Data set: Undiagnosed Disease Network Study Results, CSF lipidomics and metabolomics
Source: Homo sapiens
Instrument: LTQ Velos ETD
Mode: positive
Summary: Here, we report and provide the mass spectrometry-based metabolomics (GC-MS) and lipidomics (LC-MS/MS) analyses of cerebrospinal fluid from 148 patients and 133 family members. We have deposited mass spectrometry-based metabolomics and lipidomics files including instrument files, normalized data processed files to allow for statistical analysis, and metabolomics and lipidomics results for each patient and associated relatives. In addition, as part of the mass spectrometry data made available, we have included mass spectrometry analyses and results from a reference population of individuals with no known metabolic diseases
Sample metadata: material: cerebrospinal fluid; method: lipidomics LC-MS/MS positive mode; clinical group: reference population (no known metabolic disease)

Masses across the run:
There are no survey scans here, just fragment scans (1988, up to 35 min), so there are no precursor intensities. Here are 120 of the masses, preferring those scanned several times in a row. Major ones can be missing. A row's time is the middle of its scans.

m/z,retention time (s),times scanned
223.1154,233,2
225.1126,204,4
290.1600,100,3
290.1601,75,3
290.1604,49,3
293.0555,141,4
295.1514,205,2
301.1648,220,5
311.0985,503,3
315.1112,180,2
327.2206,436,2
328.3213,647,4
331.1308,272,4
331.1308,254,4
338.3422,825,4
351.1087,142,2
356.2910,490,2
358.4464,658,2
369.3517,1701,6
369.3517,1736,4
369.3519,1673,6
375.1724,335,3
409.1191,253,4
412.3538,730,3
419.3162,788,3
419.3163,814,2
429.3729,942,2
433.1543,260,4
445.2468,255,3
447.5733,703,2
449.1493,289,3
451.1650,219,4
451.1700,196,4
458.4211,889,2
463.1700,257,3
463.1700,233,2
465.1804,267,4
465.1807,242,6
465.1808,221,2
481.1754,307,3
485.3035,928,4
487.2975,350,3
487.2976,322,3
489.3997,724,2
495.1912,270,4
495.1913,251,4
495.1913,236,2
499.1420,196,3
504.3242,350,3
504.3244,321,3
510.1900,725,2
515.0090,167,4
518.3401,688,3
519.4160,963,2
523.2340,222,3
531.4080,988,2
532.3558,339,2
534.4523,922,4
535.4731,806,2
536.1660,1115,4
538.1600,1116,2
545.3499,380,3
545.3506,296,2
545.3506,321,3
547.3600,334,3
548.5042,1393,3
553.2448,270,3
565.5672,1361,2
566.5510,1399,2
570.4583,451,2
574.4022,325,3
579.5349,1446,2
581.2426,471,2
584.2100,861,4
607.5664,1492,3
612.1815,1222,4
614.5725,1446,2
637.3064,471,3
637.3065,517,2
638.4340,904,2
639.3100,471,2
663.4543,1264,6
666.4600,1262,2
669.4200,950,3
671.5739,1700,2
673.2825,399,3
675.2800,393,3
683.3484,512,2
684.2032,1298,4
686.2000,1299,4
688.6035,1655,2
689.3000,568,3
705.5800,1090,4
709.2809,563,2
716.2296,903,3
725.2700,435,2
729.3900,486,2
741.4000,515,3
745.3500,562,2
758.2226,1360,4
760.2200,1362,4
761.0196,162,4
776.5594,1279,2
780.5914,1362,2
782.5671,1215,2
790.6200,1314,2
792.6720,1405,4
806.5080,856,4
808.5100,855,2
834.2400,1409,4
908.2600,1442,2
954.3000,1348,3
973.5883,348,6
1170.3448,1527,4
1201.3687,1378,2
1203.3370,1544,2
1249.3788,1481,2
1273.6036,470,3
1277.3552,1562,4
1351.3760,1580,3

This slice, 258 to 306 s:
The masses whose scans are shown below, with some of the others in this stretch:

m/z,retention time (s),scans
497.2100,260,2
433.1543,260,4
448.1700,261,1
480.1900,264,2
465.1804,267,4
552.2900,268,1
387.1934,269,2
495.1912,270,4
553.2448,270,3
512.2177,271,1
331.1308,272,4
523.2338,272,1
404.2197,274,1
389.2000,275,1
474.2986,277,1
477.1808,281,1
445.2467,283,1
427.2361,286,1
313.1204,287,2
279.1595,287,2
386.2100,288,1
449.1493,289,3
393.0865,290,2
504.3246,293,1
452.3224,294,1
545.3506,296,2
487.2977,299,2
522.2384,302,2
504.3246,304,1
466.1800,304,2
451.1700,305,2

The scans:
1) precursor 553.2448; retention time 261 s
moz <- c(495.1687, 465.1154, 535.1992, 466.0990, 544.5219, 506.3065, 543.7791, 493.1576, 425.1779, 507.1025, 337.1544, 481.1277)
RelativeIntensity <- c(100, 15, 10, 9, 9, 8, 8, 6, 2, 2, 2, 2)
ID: Tentative composition C32H33N4O5+.

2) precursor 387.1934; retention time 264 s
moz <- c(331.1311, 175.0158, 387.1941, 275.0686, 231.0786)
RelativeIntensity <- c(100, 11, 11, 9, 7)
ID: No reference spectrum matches. Tentative formulas, best first: C19H32O6P+ 0.61; C24H28NaO3+ 0.11. The first would be C19H31O6P as [M+H]+. Losses from the precursor: C4H8 to 331.1311.

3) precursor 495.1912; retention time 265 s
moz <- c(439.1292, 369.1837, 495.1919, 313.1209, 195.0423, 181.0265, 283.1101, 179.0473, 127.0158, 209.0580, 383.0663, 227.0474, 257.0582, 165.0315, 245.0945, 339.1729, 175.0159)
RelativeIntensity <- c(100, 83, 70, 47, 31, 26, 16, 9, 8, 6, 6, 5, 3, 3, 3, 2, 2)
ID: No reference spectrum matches. Tentative formulas, best first: C21H37O9P2+ 0.85. The first would be C21H36O9P2 as [M+H]+. Losses from the precursor: C4H8 to 439.1292.

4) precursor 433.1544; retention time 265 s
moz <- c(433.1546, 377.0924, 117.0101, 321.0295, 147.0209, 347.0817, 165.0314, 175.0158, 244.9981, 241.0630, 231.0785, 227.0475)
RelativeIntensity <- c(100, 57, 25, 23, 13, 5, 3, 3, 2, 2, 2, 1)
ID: Tentative composition C19H31O7P2+.
Chance of each structure for C19H30O7P2 [M+H]+:
16% CC(C)(C)c1ccc(OP2(=O)OCC3(COP(=O)(O)C3)CO2)c(C(C)(C)C)c1 (in silico)
84% not listed

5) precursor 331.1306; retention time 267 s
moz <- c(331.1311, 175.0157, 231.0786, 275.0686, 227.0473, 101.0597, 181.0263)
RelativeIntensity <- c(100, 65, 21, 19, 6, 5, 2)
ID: Tentative composition C15H24O6P+.
Chance of each structure for C15H23O6P [M+H]+:
15% CCCCOP(=O)(OCC1(CO)COC1)Oc1ccccc1 (in silico)
85% not listed

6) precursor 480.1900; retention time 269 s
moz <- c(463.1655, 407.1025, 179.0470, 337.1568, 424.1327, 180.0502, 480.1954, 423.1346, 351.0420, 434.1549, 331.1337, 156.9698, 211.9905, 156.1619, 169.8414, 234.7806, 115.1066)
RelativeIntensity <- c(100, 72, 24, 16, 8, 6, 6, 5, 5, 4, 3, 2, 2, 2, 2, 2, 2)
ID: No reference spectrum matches. Formula: undetermined.

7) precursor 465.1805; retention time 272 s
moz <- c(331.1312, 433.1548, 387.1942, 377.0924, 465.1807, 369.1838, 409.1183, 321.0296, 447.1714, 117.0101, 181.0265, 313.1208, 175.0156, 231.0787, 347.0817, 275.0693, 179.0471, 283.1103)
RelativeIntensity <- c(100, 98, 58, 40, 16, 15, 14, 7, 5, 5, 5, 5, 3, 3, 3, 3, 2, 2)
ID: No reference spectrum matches. Tentative formulas, best first: C20H35O8P2+ 0.81. The first would be C20H34O8P2 as [M+H]+. Losses from the precursor: CH4O to 433.1548, C4H8 to 409.1183.

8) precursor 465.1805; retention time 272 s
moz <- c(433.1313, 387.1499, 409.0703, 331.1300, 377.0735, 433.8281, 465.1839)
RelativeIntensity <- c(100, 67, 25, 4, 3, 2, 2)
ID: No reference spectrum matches. Tentative formulas, best first: C21H29N4O6S+ 0.25.

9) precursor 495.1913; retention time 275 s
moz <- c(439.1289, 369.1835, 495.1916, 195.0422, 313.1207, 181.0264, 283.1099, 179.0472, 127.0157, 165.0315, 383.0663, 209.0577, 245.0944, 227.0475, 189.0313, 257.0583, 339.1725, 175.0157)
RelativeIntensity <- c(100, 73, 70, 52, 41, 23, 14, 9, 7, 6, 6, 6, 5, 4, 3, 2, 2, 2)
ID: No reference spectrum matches. Tentative formulas, best first: C21H37O9P2+ 0.86. The first would be C21H36O9P2 as [M+H]+. Losses from the precursor: C4H8 to 439.1289.

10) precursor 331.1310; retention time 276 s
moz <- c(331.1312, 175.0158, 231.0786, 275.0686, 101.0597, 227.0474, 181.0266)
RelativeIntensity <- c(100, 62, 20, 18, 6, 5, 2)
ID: Tentative composition C15H24O6P+.
Chance of each structure for C15H23O6P [M+H]+:
15% CCCCOP(=O)(OCC1(CO)COC1)Oc1ccccc1 (in silico)
85% not listed

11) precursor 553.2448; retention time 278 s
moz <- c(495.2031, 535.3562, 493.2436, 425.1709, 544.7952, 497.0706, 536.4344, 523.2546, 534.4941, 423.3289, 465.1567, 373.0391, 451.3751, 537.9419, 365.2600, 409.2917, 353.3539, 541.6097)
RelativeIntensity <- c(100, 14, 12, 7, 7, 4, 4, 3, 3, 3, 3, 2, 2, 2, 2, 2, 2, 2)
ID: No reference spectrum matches. Formula: undetermined.

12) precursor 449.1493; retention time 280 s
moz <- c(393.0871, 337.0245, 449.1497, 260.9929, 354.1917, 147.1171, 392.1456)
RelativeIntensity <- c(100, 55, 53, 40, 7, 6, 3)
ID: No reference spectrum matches. Formula: undetermined. Losses from the precursor: C4H8 to 393.0871. Low-mass fragments fit 147.1171 C11H15+.

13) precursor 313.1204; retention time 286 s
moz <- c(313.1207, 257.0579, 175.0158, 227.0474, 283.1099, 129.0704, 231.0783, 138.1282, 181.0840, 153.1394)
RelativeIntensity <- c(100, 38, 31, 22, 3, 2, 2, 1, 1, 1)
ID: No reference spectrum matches. Tentative formulas, best first: C15H22O5P+ 0.76; C20H18NaO2+ 0.12. The first would be C15H21O5P as [M+H]+. Losses from the precursor: C4H8 to 257.0579. Low-mass fragments fit 129.0704 C10H9+.

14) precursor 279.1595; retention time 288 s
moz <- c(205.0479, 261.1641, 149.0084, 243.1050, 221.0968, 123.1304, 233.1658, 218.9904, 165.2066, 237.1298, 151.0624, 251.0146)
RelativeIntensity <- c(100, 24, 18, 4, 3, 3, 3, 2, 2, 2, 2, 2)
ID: The ion is C16H23O4+. A better scan would help confirm this. Some main peaks are unassigned, so the spectrum may be mixed.

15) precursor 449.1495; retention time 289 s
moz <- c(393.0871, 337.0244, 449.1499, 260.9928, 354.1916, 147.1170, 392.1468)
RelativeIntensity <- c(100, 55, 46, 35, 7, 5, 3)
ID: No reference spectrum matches. Tentative formulas, best first: C24H27NaO5P+ 0.22. Losses from the precursor: C4H8 to 393.0871.

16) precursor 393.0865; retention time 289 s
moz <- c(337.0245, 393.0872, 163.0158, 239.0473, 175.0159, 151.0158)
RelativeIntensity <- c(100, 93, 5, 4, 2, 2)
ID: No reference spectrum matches. Tentative formulas, best first: C15H23O8P2+ 0.46; C20H19NaO5P+ 0.17. Losses from the precursor: C4H8 to 337.0245.

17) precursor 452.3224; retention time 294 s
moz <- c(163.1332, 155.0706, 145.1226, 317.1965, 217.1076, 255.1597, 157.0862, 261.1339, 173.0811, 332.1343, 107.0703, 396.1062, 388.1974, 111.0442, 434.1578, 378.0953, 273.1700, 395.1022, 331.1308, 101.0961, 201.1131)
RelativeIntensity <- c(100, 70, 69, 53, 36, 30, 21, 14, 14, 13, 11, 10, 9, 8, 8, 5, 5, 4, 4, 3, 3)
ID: Likely Bis[2-(2-butoxyethoxy)ethyl] hexandioate, CCCCOCCOCCOC(=O)CCCCC(=O)OCCOCCOCCCC (C22H42O8, [M+NH4]+).
Chance of each structure for C22H42O8 [M+NH4]+:
72% Bis[2-(2-butoxyethoxy)ethyl] hexandioate, CCCCOCCOCCOC(=O)CCCCC(=O)OCCOCCOCCCC
7% bis[2-[2-(2-methylpropoxy)ethoxy]ethyl] hexanedioate, CC(C)COCCOCCOC(=O)CCCCC(=O)OCCOCCOCC(C)C
3% bis[2-(2-butoxyethoxy)ethyl] 3-methylpentanedioate, CCCCOCCOCCOC(=O)CC(C)CC(=O)OCCOCCOCCCC
18% not listed

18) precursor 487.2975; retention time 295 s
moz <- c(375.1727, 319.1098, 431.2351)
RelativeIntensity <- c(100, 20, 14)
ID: [M+H]+ of C29H43O4P; best candidate, uncertain: CC(C)(C)c1cc2c(c(C(C)(C)C)c1)OP(=O)(O)Oc1c(cc(C(C)(C)C)cc1C(C)(C)C)C2. Class: Organic phosphoric acids and derivatives.
Chance of each structure for C29H43O4P [M+H]+:
54% CC(C)(C)c1cc2c(c(C(C)(C)C)c1)OP(=O)(O)Oc1c(cc(C(C)(C)C)cc1C(C)(C)C)C2
4% CC(C)(C)c1ccc2c(C(C)(C)C)c1Cc1c(C(C)(C)C)ccc(c1C(C)(C)C)OP(=O)(O)O2
4% COP1(=O)Oc2c(cc(C(C)(C)C)cc2C(C)(C)C)-c2cc(C(C)(C)C)cc(C(C)(C)C)c2O1
4% CC(C)(C)c1cc2c(c(C(C)(C)C)c1)Cc1c(cc(C(C)(C)C)cc1C(C)(C)C)OP(=O)(O)O2
34% not listed

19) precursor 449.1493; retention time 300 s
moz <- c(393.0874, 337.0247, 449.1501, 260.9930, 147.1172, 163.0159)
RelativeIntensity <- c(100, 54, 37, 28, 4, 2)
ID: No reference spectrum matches. Tentative formulas, best first: C19H31O8P2+ 0.40; C24H27NaO5P+ 0.09. Losses from the precursor: C4H8 to 393.0874.

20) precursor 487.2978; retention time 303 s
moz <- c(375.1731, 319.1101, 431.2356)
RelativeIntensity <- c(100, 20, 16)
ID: [M+H]+ of C29H43O4P; best candidate, uncertain: CC(C)(C)c1cc2c(c(C(C)(C)C)c1)OP(=O)(O)Oc1c(cc(C(C)(C)C)cc1C(C)(C)C)C2. Class: Organic phosphoric acids and derivatives.
Chance of each structure for C29H43O4P [M+H]+:
54% CC(C)(C)c1cc2c(c(C(C)(C)C)c1)OP(=O)(O)Oc1c(cc(C(C)(C)C)cc1C(C)(C)C)C2
4% CC(C)(C)c1ccc2c(C(C)(C)C)c1Cc1c(C(C)(C)C)ccc(c1C(C)(C)C)OP(=O)(O)O2
4% COP1(=O)Oc2c(cc(C(C)(C)C)cc2C(C)(C)C)-c2cc(C(C)(C)C)cc(C(C)(C)C)c2O1
4% CC(C)(C)c1cc2c(c(C(C)(C)C)c1)Cc1c(cc(C(C)(C)C)cc1C(C)(C)C)OP(=O)(O)O2
34% not listed

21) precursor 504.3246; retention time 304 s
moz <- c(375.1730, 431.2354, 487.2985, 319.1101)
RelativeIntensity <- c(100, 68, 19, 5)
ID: Elutes with scan 18, and together they fit one molecule, C29H43O4P, as [M+H]+ there and [M+NH4]+ here. The ion is then C29H47NO4P+.
Chance of each structure for C29H43O4P [M+NH4]+:
47% CC(C)(C)c1cc2c(c(C(C)(C)C)c1)OP(=O)(O)Oc1c(cc(C(C)(C)C)cc1C(C)(C)C)C2
53% not listed

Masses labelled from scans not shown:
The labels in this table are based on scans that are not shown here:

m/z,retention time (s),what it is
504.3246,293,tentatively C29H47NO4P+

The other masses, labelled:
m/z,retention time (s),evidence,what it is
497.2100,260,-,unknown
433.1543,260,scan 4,tentatively C19H31O7P2+
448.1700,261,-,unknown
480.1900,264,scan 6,unknown
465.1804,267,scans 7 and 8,unknown
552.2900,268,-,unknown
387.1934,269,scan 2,unknown
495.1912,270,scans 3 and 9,unknown
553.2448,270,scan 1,tentatively C32H33N4O5+
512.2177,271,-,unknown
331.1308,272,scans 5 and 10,tentatively C15H24O6P+
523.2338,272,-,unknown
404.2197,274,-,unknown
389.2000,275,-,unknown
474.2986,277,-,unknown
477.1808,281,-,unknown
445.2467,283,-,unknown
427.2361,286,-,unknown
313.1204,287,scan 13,unknown
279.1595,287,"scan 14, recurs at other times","probably C16H23O4+ (the spectrum may be mixed) (perhaps background, or a peak's tail)"
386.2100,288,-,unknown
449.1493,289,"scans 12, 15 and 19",unknown
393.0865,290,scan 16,unknown
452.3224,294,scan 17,"likely Bis[2-(2-butoxyethoxy)ethyl] hexandioate, C22H42O8 [M+NH4]+, usually a lab contaminant"
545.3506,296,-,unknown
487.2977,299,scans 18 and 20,"tentatively CC(C)(C)c1cc2c(c(C(C)(C)C)c1)OP(=O)(O)Oc1c(cc(C(C)(C)C)cc1C(C)(C)C)C2, C29H43O4P [M+H]+, usually a lab contaminant"
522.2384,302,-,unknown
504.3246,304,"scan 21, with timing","probably [M+NH4]+ of the molecule that gives 487.2977 (C29H43O4P), usually a lab contaminant"
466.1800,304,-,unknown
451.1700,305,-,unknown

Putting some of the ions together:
- At 299 s, 2 masses probably come from one molecule, tentatively CC(C)(C)c1cc2c(c(C(C)(C)C)c1)OP(=O)(O)Oc1c(cc(C(C)(C)C)cc1C(C)(C)C)C2 (C29H43O4P), usually a lab contaminant: 487.2977 [M+H]+ and 504.3246 [M+NH4]+.